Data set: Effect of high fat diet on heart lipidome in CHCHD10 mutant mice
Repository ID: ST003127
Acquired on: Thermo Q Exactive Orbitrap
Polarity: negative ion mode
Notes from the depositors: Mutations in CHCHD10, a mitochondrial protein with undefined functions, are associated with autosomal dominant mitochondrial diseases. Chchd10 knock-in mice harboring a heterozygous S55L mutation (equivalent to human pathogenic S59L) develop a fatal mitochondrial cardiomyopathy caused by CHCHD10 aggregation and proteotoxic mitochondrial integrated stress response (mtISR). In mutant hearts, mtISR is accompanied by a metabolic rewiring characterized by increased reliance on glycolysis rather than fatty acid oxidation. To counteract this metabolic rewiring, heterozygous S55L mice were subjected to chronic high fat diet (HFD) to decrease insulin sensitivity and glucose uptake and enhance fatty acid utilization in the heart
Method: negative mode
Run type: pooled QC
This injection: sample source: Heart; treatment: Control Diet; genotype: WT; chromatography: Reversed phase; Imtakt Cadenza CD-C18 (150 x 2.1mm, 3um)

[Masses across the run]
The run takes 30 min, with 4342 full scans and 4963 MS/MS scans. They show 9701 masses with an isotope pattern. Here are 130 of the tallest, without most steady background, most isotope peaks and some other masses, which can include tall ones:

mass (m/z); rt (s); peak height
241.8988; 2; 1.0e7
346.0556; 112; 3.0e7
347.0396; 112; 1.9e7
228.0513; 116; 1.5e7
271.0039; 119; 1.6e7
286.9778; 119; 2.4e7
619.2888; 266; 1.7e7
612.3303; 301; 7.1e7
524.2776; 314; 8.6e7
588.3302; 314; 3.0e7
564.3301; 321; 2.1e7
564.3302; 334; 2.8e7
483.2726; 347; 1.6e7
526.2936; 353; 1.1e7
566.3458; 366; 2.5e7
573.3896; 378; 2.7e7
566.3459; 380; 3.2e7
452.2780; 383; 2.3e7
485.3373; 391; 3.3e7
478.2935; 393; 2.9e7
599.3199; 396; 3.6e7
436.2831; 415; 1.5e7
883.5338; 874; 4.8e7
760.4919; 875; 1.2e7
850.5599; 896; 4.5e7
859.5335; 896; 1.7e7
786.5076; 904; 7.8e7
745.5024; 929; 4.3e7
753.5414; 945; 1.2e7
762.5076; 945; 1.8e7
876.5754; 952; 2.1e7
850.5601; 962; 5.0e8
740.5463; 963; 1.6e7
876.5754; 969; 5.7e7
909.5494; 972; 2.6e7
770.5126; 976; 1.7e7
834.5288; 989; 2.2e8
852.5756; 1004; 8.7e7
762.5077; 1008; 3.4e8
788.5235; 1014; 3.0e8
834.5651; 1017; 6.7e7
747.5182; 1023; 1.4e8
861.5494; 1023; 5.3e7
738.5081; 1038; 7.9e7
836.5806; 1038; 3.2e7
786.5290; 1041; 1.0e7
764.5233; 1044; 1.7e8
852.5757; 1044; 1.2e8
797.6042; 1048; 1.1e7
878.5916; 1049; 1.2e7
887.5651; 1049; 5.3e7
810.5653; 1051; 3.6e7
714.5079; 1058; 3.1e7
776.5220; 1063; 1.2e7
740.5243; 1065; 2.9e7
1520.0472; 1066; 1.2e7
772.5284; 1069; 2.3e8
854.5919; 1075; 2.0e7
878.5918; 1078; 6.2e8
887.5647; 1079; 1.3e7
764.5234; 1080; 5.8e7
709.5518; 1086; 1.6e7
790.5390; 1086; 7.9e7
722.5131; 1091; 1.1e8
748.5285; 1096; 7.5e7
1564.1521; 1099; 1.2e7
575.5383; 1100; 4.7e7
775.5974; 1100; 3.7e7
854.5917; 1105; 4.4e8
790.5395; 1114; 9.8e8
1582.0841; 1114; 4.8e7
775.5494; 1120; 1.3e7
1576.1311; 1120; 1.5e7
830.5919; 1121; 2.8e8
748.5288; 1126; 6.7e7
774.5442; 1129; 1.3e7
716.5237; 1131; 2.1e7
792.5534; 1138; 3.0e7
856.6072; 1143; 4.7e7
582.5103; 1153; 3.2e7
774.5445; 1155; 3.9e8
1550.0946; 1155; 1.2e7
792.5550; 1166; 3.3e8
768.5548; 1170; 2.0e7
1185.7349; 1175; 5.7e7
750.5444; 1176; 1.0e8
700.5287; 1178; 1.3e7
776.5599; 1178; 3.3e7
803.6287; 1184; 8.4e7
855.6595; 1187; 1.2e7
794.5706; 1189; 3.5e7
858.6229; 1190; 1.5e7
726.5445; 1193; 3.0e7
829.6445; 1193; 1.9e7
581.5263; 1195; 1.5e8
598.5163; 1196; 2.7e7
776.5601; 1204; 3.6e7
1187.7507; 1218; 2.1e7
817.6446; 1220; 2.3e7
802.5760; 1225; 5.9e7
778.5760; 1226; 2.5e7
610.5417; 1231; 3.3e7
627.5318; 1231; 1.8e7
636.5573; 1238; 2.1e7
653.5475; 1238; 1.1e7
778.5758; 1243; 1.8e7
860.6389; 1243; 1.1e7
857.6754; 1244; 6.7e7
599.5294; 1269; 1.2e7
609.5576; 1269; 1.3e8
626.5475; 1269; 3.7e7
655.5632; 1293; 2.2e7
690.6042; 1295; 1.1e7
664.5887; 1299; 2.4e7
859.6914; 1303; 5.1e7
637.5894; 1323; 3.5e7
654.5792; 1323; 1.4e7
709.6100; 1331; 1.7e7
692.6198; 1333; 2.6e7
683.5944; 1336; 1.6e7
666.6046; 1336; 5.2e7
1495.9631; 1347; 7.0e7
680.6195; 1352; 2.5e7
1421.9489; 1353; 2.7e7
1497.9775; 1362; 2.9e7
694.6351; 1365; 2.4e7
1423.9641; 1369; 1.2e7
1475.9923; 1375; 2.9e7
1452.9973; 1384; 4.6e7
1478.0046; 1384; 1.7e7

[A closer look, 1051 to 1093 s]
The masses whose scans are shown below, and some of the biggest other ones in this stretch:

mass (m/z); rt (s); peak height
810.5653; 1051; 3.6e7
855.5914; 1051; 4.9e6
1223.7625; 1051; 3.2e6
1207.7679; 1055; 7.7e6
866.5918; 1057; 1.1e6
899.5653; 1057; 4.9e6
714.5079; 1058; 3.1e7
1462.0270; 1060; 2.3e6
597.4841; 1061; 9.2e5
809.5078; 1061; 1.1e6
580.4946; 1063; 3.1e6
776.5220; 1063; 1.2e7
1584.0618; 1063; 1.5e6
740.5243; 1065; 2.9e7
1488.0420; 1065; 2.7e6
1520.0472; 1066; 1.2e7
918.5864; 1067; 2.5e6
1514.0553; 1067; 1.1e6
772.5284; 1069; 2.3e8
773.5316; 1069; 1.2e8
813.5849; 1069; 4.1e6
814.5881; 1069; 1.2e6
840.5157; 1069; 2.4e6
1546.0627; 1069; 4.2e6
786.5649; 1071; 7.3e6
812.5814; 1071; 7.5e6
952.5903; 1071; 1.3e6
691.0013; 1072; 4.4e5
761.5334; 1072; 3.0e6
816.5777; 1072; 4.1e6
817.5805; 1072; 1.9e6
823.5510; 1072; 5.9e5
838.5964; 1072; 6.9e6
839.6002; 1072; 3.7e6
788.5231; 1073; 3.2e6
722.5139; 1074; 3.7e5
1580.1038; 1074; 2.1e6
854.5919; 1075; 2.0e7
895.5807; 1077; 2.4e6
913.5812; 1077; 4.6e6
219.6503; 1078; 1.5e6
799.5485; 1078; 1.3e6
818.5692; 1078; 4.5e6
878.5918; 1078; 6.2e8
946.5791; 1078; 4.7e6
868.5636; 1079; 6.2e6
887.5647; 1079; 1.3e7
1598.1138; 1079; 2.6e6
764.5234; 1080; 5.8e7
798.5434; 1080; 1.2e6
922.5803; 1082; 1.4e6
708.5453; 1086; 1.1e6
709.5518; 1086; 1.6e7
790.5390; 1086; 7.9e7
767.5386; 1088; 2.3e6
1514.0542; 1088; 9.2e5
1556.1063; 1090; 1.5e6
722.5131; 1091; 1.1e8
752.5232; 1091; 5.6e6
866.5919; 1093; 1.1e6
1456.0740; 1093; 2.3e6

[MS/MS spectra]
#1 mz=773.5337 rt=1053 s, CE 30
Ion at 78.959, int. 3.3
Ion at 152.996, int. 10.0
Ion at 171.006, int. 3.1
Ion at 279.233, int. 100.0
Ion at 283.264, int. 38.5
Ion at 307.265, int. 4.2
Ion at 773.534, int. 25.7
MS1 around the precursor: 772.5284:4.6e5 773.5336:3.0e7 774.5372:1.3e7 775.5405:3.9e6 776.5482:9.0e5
[M-H]- of PG 18:0_18:2, C42H79O10P (rule-based lipid annotation).
Peak formulas, by exact mass: 152.996: C3H6O5P-; 279.233: C18H31O2-; 283.264: C18H35O2-; 307.265: C20H35O2-; 773.534: C42H78O10P- (precursor)

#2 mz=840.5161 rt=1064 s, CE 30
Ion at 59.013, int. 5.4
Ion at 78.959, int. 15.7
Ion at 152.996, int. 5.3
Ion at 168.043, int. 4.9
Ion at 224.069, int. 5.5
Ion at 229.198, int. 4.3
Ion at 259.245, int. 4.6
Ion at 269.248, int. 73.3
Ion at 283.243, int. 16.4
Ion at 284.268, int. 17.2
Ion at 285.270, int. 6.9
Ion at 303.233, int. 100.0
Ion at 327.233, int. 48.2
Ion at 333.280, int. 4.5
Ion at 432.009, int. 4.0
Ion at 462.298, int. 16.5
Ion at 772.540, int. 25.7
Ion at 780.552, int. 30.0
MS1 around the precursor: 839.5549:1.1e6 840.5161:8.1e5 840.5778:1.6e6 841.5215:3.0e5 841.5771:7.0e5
[M-H+HCOONa]- of PE O-40:8, C45H76NO7P. Another ion of the same compound would help confirm this. (p = 0.92).
Peak formulas, by exact mass: 59.013: C2H3O2-; 78.959: O3P-; 269.248: C17H33O2-; 283.243: C21H31-; 303.233: C20H31O2-; 327.233: C22H31O2-; 333.280: C22H37O2-

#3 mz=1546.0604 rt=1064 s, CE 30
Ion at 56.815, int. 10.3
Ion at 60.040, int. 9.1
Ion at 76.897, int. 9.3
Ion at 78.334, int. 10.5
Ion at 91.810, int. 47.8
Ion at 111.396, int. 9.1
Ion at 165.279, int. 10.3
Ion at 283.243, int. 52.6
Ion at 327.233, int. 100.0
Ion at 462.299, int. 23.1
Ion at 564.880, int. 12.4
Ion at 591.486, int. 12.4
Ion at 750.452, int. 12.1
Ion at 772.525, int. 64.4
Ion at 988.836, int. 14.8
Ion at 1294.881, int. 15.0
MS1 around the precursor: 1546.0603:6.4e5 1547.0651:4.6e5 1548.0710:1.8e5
Elutes with scan 2, and together they fit one molecule, C45H76NO7P, as [M-H+HCOONa]- there and [2M-H]- here. That would make the ion C90H151N2O14P2-.

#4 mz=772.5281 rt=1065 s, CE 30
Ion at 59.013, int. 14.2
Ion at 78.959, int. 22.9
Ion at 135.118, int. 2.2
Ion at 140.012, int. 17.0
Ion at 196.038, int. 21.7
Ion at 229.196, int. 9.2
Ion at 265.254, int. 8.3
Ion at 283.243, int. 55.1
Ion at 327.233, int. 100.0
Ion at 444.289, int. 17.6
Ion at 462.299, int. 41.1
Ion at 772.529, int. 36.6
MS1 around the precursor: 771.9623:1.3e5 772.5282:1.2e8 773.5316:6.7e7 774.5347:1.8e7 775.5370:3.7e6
Appears at about the same time as scan 2, and the two masses fit one molecule, C45H76NO7P, as [M-H+HCOONa]- there and [M-H]- here. So this ion is probably C45H75NO7P-.
Peak formulas, by exact mass: 59.013: C2H3O2-; 78.959: O3P-; 140.012: C2H7NO4P-; 196.038: C5H11NO5P-; 229.196: C17H25-; 265.254: C18H33O-; 283.243: C21H31-; 327.233: C22H31O2-; 444.289: C23H43NO5P-; 462.299: C23H45NO6P-; 772.529: C45H75NO7P- (precursor)

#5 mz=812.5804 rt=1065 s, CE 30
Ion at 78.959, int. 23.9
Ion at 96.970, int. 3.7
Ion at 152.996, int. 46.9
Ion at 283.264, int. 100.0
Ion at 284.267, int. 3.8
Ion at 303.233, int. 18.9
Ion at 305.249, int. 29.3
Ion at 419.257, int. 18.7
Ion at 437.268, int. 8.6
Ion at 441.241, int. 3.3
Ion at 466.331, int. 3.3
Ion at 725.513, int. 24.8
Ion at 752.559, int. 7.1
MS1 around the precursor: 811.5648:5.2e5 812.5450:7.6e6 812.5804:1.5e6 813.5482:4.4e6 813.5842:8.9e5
Ion formula probably C45H83NO9P-. (p = 0.69) The spectrum may be mixed.
Peak formulas, by exact mass: 78.959: O3P-; 152.996: C3H6O5P-; 283.264: C18H35O2-; 303.233: C20H31O2-; 305.249: C20H33O2-; 419.257: C21H40O6P-; 437.268: C21H42O7P-; 725.513: C41H74O8P- loss of C4H9NO; 752.559: C43H79NO7P- loss of C2H4O2

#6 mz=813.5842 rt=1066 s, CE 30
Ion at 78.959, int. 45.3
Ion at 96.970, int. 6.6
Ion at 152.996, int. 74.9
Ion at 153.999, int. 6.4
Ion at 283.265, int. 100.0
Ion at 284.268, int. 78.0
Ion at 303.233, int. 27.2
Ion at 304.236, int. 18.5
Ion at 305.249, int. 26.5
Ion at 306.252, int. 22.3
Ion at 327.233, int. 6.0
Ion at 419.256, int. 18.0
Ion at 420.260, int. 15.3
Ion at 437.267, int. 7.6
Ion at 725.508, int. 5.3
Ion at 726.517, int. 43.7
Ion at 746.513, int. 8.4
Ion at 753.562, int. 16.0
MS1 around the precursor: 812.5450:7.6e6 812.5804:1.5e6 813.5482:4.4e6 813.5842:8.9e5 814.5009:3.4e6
Likely the lipid PC O-36:4 (C44H82NO7P, [M+HCOO]-). The selected precursor is its M+1 isotope peak. (p = 0.89) The spectrum may be mixed.

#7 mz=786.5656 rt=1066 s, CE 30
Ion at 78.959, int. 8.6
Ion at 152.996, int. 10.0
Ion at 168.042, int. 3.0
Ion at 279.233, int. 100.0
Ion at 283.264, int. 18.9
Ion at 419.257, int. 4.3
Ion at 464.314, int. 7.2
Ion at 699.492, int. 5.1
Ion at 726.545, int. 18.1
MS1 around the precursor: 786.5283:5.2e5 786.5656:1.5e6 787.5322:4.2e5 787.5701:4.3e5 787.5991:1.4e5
[M+HCOO]- of PC O-34:3, C42H80NO7P. (p = 0.97).
Peak formulas, by exact mass: 78.959: O3P-; 152.996: C3H6O5P-; 279.233: C18H31O2-; 283.264: C18H35O2-; 419.257: C21H40O6P-; 464.314: C23H47NO6P-; 726.545: C41H77NO7P- loss of C2H4O2

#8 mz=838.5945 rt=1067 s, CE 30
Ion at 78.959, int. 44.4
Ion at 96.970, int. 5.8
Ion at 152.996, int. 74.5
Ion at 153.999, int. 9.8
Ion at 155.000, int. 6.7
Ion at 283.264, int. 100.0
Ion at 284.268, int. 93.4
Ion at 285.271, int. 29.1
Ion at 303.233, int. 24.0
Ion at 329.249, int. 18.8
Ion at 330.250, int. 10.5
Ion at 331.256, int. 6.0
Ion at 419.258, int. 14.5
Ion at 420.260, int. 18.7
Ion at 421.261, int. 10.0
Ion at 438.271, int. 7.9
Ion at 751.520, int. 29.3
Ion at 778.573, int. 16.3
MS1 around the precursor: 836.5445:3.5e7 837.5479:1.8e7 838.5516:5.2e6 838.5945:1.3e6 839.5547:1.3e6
Ion C47H85NO9P-, likely [M+HCOO]- of C46H84NO7P; structure open. A better scan would help confirm this. (p = 0.83) The spectrum may be mixed.
Peak formulas, by exact mass: 78.959: O3P-; 96.970: H2O4P-; 152.996: C3H6O5P-; 283.264: C18H35O2-; 303.233: C20H31O2-; 329.249: C22H33O2-; 778.573: C45H81NO7P- loss of C2H4O2

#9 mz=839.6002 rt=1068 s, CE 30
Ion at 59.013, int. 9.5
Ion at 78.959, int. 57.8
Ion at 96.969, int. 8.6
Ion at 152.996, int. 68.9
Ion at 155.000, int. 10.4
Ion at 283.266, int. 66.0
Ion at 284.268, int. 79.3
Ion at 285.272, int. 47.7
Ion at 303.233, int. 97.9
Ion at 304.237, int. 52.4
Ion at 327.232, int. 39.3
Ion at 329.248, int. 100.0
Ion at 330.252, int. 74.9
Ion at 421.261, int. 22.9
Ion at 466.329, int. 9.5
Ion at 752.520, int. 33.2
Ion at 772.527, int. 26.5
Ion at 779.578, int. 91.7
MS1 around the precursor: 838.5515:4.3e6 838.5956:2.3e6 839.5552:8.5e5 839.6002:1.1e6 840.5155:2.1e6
Likely the lipid PC O-38:5 (C46H84NO7P, [M+HCOO]-). The selected precursor is its M+1 isotope peak. (p = 0.82)

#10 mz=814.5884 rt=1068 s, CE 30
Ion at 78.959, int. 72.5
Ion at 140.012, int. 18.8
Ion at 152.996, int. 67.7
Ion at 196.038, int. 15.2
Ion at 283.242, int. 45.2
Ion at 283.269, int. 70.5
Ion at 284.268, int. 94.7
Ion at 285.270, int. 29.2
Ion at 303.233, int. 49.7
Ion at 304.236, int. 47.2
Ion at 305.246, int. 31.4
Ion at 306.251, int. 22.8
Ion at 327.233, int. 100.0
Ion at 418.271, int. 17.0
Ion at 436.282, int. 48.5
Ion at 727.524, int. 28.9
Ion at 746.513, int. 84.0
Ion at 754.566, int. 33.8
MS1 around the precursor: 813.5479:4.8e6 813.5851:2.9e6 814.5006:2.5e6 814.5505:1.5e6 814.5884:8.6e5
Likely the lipid PC O-36:4 (C44H82NO7P, [M+HCOO]-). The selected precursor is its M+2 isotope peak. (p = 0.72) The spectrum may be mixed.

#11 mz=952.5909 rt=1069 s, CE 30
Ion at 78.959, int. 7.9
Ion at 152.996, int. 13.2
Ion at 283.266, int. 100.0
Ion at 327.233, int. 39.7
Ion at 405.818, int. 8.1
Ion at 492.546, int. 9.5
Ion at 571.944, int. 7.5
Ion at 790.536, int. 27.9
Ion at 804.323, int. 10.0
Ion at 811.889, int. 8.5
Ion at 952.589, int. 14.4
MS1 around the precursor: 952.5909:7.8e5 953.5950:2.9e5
Composition C49H86F3NO11P-; not identified further. Another ion of the same compound would help confirm this.

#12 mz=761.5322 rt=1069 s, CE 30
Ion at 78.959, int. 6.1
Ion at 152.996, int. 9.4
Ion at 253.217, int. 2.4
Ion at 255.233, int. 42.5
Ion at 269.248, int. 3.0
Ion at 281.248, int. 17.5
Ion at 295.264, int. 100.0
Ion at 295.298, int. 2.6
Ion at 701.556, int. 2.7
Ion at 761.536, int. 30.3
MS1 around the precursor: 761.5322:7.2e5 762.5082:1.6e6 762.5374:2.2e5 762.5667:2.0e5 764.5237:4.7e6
[M-H]- of PG 16:0_19:1, C41H79O10P (rule-based lipid annotation).
Peak formulas, by exact mass: 78.959: O3P-; 152.996: C3H6O5P-; 255.233: C16H31O2-; 281.248: C18H33O2-; 295.264: C19H35O2-; 761.536: C41H78O10P- (precursor)

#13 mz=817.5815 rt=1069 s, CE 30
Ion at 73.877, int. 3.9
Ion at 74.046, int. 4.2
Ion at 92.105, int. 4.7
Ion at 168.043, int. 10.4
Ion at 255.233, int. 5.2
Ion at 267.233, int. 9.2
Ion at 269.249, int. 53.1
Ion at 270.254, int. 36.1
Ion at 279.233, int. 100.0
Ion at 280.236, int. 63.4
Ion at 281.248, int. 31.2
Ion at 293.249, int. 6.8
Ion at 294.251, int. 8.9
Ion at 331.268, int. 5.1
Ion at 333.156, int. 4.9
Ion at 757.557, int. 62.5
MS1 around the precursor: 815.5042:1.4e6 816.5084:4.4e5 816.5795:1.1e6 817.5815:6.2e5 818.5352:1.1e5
Ion formula probably C44H83NO10P-.

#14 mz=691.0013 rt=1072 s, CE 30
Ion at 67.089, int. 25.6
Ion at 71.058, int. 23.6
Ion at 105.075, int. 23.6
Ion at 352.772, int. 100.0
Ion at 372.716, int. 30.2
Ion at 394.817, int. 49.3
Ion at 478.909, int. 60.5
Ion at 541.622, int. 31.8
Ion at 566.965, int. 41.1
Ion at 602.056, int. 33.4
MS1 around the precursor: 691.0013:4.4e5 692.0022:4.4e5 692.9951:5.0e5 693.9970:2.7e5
Reads as inorganic or metal-containing ion. (p = 0.65)

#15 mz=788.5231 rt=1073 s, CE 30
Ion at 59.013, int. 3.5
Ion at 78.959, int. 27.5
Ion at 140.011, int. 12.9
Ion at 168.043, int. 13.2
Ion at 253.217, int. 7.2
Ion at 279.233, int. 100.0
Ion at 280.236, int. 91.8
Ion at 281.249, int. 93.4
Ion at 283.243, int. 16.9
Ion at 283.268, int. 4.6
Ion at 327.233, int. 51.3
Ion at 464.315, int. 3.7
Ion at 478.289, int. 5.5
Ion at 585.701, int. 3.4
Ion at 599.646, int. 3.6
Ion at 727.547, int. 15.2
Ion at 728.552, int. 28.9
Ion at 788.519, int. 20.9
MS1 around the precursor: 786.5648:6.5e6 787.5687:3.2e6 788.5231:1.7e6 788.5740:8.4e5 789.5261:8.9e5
The fragments point to phosphatidylethanolamine: PE 18:1_22:6, C45H76NO8P, [M-H]-.
Peak formulas, by exact mass: 78.959: O3P-; 140.011: C2H7NO4P-; 168.043: C4H11NO4P-; 253.217: C16H29O2-; 279.233: C18H31O2-; 281.249: C18H33O2-; 283.243: C21H31-; 327.233: C22H31O2-; 788.519: C45H75NO8P- (precursor)

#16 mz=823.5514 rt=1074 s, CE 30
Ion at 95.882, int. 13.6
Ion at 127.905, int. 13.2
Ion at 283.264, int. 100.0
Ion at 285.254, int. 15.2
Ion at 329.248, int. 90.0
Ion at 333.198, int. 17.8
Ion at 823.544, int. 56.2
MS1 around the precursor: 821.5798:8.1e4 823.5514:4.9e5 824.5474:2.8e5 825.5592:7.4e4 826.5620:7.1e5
Ion formula probably C46H80O10P-.
Peak formulas, by exact mass: 283.264: C18H35O2-; 329.248: C22H33O2-; 823.544: C46H80O10P- (precursor)

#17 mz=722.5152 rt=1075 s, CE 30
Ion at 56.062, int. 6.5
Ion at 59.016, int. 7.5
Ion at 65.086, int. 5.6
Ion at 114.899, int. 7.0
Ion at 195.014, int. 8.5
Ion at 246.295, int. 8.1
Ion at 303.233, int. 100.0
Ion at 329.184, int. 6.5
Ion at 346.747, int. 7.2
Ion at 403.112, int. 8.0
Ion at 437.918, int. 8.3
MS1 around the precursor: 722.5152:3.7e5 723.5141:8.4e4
Ion C41H73NO7P-, likely [M-H]- of C41H74NO7P; structure open. A better scan would help confirm this. (p = 0.83).
Peak formulas, by exact mass: 303.233: C20H31O2-

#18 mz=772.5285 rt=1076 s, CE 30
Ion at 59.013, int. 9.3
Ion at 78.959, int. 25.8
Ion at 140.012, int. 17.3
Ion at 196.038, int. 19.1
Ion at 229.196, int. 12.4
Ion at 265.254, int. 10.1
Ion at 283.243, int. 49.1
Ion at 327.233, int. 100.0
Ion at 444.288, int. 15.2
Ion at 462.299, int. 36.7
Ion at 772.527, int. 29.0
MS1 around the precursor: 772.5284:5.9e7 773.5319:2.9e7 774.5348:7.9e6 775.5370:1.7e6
Elutes with scan 2, and together they fit one molecule, C45H76NO7P, as [M-H+HCOONa]- there and [M-H]- here. The ion is then C45H75NO7P-.
Peak formulas, by exact mass: 59.013: C2H3O2-; 78.959: O3P-; 140.012: C2H7NO4P-; 196.038: C5H11NO5P-; 229.196: C17H25-; 265.254: C18H33O-; 283.243: C21H31-; 327.233: C22H31O2-; 444.288: C23H43NO5P-; 462.299: C23H45NO6P-; 772.527: C45H75NO7P- (precursor)

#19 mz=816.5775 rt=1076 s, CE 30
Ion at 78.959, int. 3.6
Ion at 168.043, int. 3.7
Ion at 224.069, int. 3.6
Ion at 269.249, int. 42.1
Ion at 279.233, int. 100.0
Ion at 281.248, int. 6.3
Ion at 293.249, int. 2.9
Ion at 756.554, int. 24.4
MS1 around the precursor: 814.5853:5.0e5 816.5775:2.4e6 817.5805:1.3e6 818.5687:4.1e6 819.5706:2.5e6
PC 17:0_18:2, C43H82NO8P, [M+HCOO]-; phosphatidylcholine by its class-specific fragments.
Peak formulas, by exact mass: 269.249: C17H33O2-; 279.233: C18H31O2-; 281.248: C18H33O2-; 756.554: C42H79NO8P- loss of C2H4O2

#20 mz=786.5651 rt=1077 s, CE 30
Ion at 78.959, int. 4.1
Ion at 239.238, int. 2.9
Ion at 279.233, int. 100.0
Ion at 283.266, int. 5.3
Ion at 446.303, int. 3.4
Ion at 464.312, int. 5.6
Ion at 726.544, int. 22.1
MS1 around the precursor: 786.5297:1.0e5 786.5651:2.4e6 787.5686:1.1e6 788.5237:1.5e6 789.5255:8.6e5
[M+HCOO]- of PC O-34:3, C42H80NO7P. (p = 0.98).
Peak formulas, by exact mass: 78.959: O3P-; 279.233: C18H31O2-; 726.544: C41H77NO7P- loss of C2H4O2

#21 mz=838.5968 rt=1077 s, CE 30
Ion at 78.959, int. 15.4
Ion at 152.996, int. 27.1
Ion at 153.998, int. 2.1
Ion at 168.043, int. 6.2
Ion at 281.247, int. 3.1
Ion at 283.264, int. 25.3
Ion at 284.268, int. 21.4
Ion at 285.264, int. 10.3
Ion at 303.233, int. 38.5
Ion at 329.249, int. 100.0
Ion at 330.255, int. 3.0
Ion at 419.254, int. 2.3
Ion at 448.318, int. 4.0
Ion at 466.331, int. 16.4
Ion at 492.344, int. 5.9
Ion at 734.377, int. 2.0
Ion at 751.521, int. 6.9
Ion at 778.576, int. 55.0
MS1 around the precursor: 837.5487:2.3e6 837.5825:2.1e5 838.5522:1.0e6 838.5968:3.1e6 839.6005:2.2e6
Ion C47H85NO9P-, likely [M+HCOO]- of C46H84NO7P; structure open. (p = 0.92). Likely class: Glycerophospholipids.
Peak formulas, by exact mass: 78.959: O3P-; 152.996: C3H6O5P-; 168.043: C4H11NO4P-; 283.264: C18H35O2-; 303.233: C20H31O2-; 329.249: C22H33O2-; 466.331: C23H49NO6P-; 778.576: C45H81NO7P- loss of C2H4O2

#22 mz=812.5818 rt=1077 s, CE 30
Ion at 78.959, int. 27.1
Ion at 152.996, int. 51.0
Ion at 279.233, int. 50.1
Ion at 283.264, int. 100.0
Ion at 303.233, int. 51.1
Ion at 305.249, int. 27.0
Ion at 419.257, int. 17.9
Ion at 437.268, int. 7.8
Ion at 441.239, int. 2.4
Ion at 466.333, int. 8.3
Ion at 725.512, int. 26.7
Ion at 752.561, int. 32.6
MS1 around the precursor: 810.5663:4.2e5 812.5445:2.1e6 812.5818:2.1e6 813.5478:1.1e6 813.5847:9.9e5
Ion C45H83NO9P-, likely [M+HCOO]- of C44H82NO7P; structure open. (p = 0.74).
Peak formulas, by exact mass: 78.959: O3P-; 152.996: C3H6O5P-; 279.233: C18H31O2-; 283.264: C18H35O2-; 303.233: C20H31O2-; 305.249: C20H33O2-; 419.257: C21H40O6P-; 437.268: C21H42O7P-; 725.512: C41H74O8P- loss of C4H9NO; 752.561: C43H79NO7P- loss of C2H4O2

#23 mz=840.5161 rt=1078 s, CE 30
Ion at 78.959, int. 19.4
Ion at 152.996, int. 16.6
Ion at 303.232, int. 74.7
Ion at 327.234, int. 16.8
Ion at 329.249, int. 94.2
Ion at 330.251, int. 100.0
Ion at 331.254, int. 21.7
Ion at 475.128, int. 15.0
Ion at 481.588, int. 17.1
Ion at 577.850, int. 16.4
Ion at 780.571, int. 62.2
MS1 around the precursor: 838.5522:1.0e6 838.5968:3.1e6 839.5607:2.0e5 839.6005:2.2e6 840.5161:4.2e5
Composition C46H76NNaO9P-; not identified further. Another ion of the same compound would help confirm this.

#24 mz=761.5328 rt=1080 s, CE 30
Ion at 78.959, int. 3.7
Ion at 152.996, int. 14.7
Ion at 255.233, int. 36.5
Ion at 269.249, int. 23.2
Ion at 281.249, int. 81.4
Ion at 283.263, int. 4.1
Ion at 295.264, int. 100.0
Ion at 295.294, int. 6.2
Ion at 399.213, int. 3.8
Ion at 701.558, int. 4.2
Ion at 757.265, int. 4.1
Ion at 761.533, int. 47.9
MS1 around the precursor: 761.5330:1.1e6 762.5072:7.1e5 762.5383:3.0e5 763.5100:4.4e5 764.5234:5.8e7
Lipid: PG 35:1 (C41H79O10P, [M-H]-).
Peak formulas, by exact mass: 152.996: C3H6O5P-; 255.233: C16H31O2-; 269.249: C17H33O2-; 281.249: C18H33O2-; 295.264: C19H35O2-; 761.533: C41H78O10P- (precursor)

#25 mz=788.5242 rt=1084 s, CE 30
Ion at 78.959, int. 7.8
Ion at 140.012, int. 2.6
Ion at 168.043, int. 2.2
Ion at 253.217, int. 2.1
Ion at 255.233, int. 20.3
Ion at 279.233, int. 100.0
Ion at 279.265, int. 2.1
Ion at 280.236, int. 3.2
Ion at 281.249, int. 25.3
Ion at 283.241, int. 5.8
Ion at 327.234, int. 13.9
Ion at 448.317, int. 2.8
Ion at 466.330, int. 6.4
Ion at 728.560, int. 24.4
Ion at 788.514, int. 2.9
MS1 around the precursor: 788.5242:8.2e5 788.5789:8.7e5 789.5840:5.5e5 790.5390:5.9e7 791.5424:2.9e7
Likely the lipid PE 40:7 (C45H76NO8P, [M-H]-). (p = 0.79) The spectrum may be mixed.
Peak formulas, by exact mass: 78.959: O3P-; 255.233: C16H31O2-; 279.233: C18H31O2-; 281.249: C18H33O2-; 466.330: C23H49NO6P-; 788.514: C45H75NO8P- (precursor)

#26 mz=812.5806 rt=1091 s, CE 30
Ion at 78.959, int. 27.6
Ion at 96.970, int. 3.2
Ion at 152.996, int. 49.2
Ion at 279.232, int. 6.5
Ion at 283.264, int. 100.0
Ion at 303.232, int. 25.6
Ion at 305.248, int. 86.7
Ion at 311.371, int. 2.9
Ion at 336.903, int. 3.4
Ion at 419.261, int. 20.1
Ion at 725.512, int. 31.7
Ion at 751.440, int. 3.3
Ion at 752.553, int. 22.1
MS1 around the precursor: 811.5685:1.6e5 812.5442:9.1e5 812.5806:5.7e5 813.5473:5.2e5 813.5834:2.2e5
Ion formula probably C45H83NO9P-. (p = 0.69) The spectrum may be mixed.
Peak formulas, by exact mass: 78.959: O3P-; 152.996: C3H6O5P-; 283.264: C18H35O2-; 303.232: C20H31O2-; 305.248: C20H33O2-; 419.261: C31H33N-•; 725.512: C41H74O8P- loss of C4H9NO

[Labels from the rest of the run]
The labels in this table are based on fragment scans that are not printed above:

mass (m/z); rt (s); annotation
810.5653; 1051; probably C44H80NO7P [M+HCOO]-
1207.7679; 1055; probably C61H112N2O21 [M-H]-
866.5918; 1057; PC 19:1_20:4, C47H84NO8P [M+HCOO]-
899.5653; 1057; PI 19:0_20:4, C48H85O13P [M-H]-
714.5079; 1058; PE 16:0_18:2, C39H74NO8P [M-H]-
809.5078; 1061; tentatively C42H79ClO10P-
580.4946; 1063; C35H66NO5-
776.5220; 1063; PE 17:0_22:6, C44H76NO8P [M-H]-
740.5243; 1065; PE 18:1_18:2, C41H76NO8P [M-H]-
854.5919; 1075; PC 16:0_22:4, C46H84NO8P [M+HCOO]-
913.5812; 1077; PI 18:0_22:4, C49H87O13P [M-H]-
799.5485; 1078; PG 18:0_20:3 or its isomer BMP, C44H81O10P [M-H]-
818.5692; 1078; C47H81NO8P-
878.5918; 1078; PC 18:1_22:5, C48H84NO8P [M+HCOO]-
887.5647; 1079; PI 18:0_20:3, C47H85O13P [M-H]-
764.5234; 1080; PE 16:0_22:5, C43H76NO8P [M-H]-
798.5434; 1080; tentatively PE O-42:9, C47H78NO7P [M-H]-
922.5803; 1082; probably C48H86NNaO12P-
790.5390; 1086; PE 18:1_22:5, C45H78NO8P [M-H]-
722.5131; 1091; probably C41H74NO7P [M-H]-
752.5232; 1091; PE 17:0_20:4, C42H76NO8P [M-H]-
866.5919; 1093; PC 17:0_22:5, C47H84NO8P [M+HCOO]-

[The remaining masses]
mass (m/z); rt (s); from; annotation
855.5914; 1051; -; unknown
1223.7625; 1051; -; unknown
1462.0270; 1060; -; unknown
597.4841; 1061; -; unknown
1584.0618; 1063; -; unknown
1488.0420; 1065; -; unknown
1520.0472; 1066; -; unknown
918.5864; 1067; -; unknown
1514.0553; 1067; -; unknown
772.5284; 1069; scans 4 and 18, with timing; probably [M-H]- of the molecule that gives 840.5157 (likely PE O-40:8)
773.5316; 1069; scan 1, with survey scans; probably an isotope peak of 772.5284, and not the ion that its scan alone suggests
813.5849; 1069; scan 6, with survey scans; probably an isotope peak of 812.5814
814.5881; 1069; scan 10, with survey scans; probably an isotope peak of 812.5814
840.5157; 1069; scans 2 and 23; likely PE O-40:8, C45H76NO7P [M-H+HCOONa]-
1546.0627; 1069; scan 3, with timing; probably [2M-H]- of the molecule that gives 840.5157 (likely PE O-40:8)
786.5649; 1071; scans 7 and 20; PC O-34:3, C42H80NO7P [M+HCOO]-
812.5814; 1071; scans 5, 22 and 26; probably C44H82NO7P [M+HCOO]-
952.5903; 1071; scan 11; probably C49H86F3NO11P-
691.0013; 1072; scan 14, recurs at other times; probably an inorganic or metal-containing ion (perhaps background, or a peak's tail)
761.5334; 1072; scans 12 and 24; PG 16:0_19:1 or its isomer BMP, C41H79O10P [M-H]-
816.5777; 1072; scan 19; PC 17:0_18:2, C43H82NO8P [M+HCOO]-
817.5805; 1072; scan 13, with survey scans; probably an isotope peak of 816.5777
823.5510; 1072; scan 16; tentatively C46H80O10P-
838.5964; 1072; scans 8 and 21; probably C46H84NO7P [M+HCOO]- (the spectrum may be mixed)
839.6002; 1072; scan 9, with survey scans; probably an isotope peak of 838.5964
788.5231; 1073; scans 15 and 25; PE 18:1_22:6, C45H76NO8P [M-H]-
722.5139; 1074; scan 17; probably C41H74NO7P [M-H]-
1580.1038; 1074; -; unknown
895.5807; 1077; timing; probably [M+NO3]- of the molecule that gives 878.5918 (PC 18:1_22:5)
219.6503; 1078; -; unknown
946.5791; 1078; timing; probably [M+HCOO+HCOONa]- of the molecule that gives 878.5918 (PC 18:1_22:5)
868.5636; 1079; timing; probably [M+Cl]- of the molecule that gives 878.5918 (PC 18:1_22:5)
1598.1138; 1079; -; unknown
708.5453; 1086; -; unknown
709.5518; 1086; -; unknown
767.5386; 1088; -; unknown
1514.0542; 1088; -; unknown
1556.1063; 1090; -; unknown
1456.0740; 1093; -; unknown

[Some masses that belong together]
- At 1069 s, 3 masses probably come from one molecule, likely PE O-40:8 (C45H76NO7P): 840.5157 [M-H+HCOONa]-, 772.5284 [M-H]- and 1546.0627 [2M-H]-.
- At 1078 s, 4 masses probably come from one molecule, PC 18:1_22:5 (C48H84NO8P): 878.5918 [M+HCOO]-, 868.5636 [M+Cl]-, 895.5807 [M+NO3]- and 946.5791 [M+HCOO+HCOONa]-.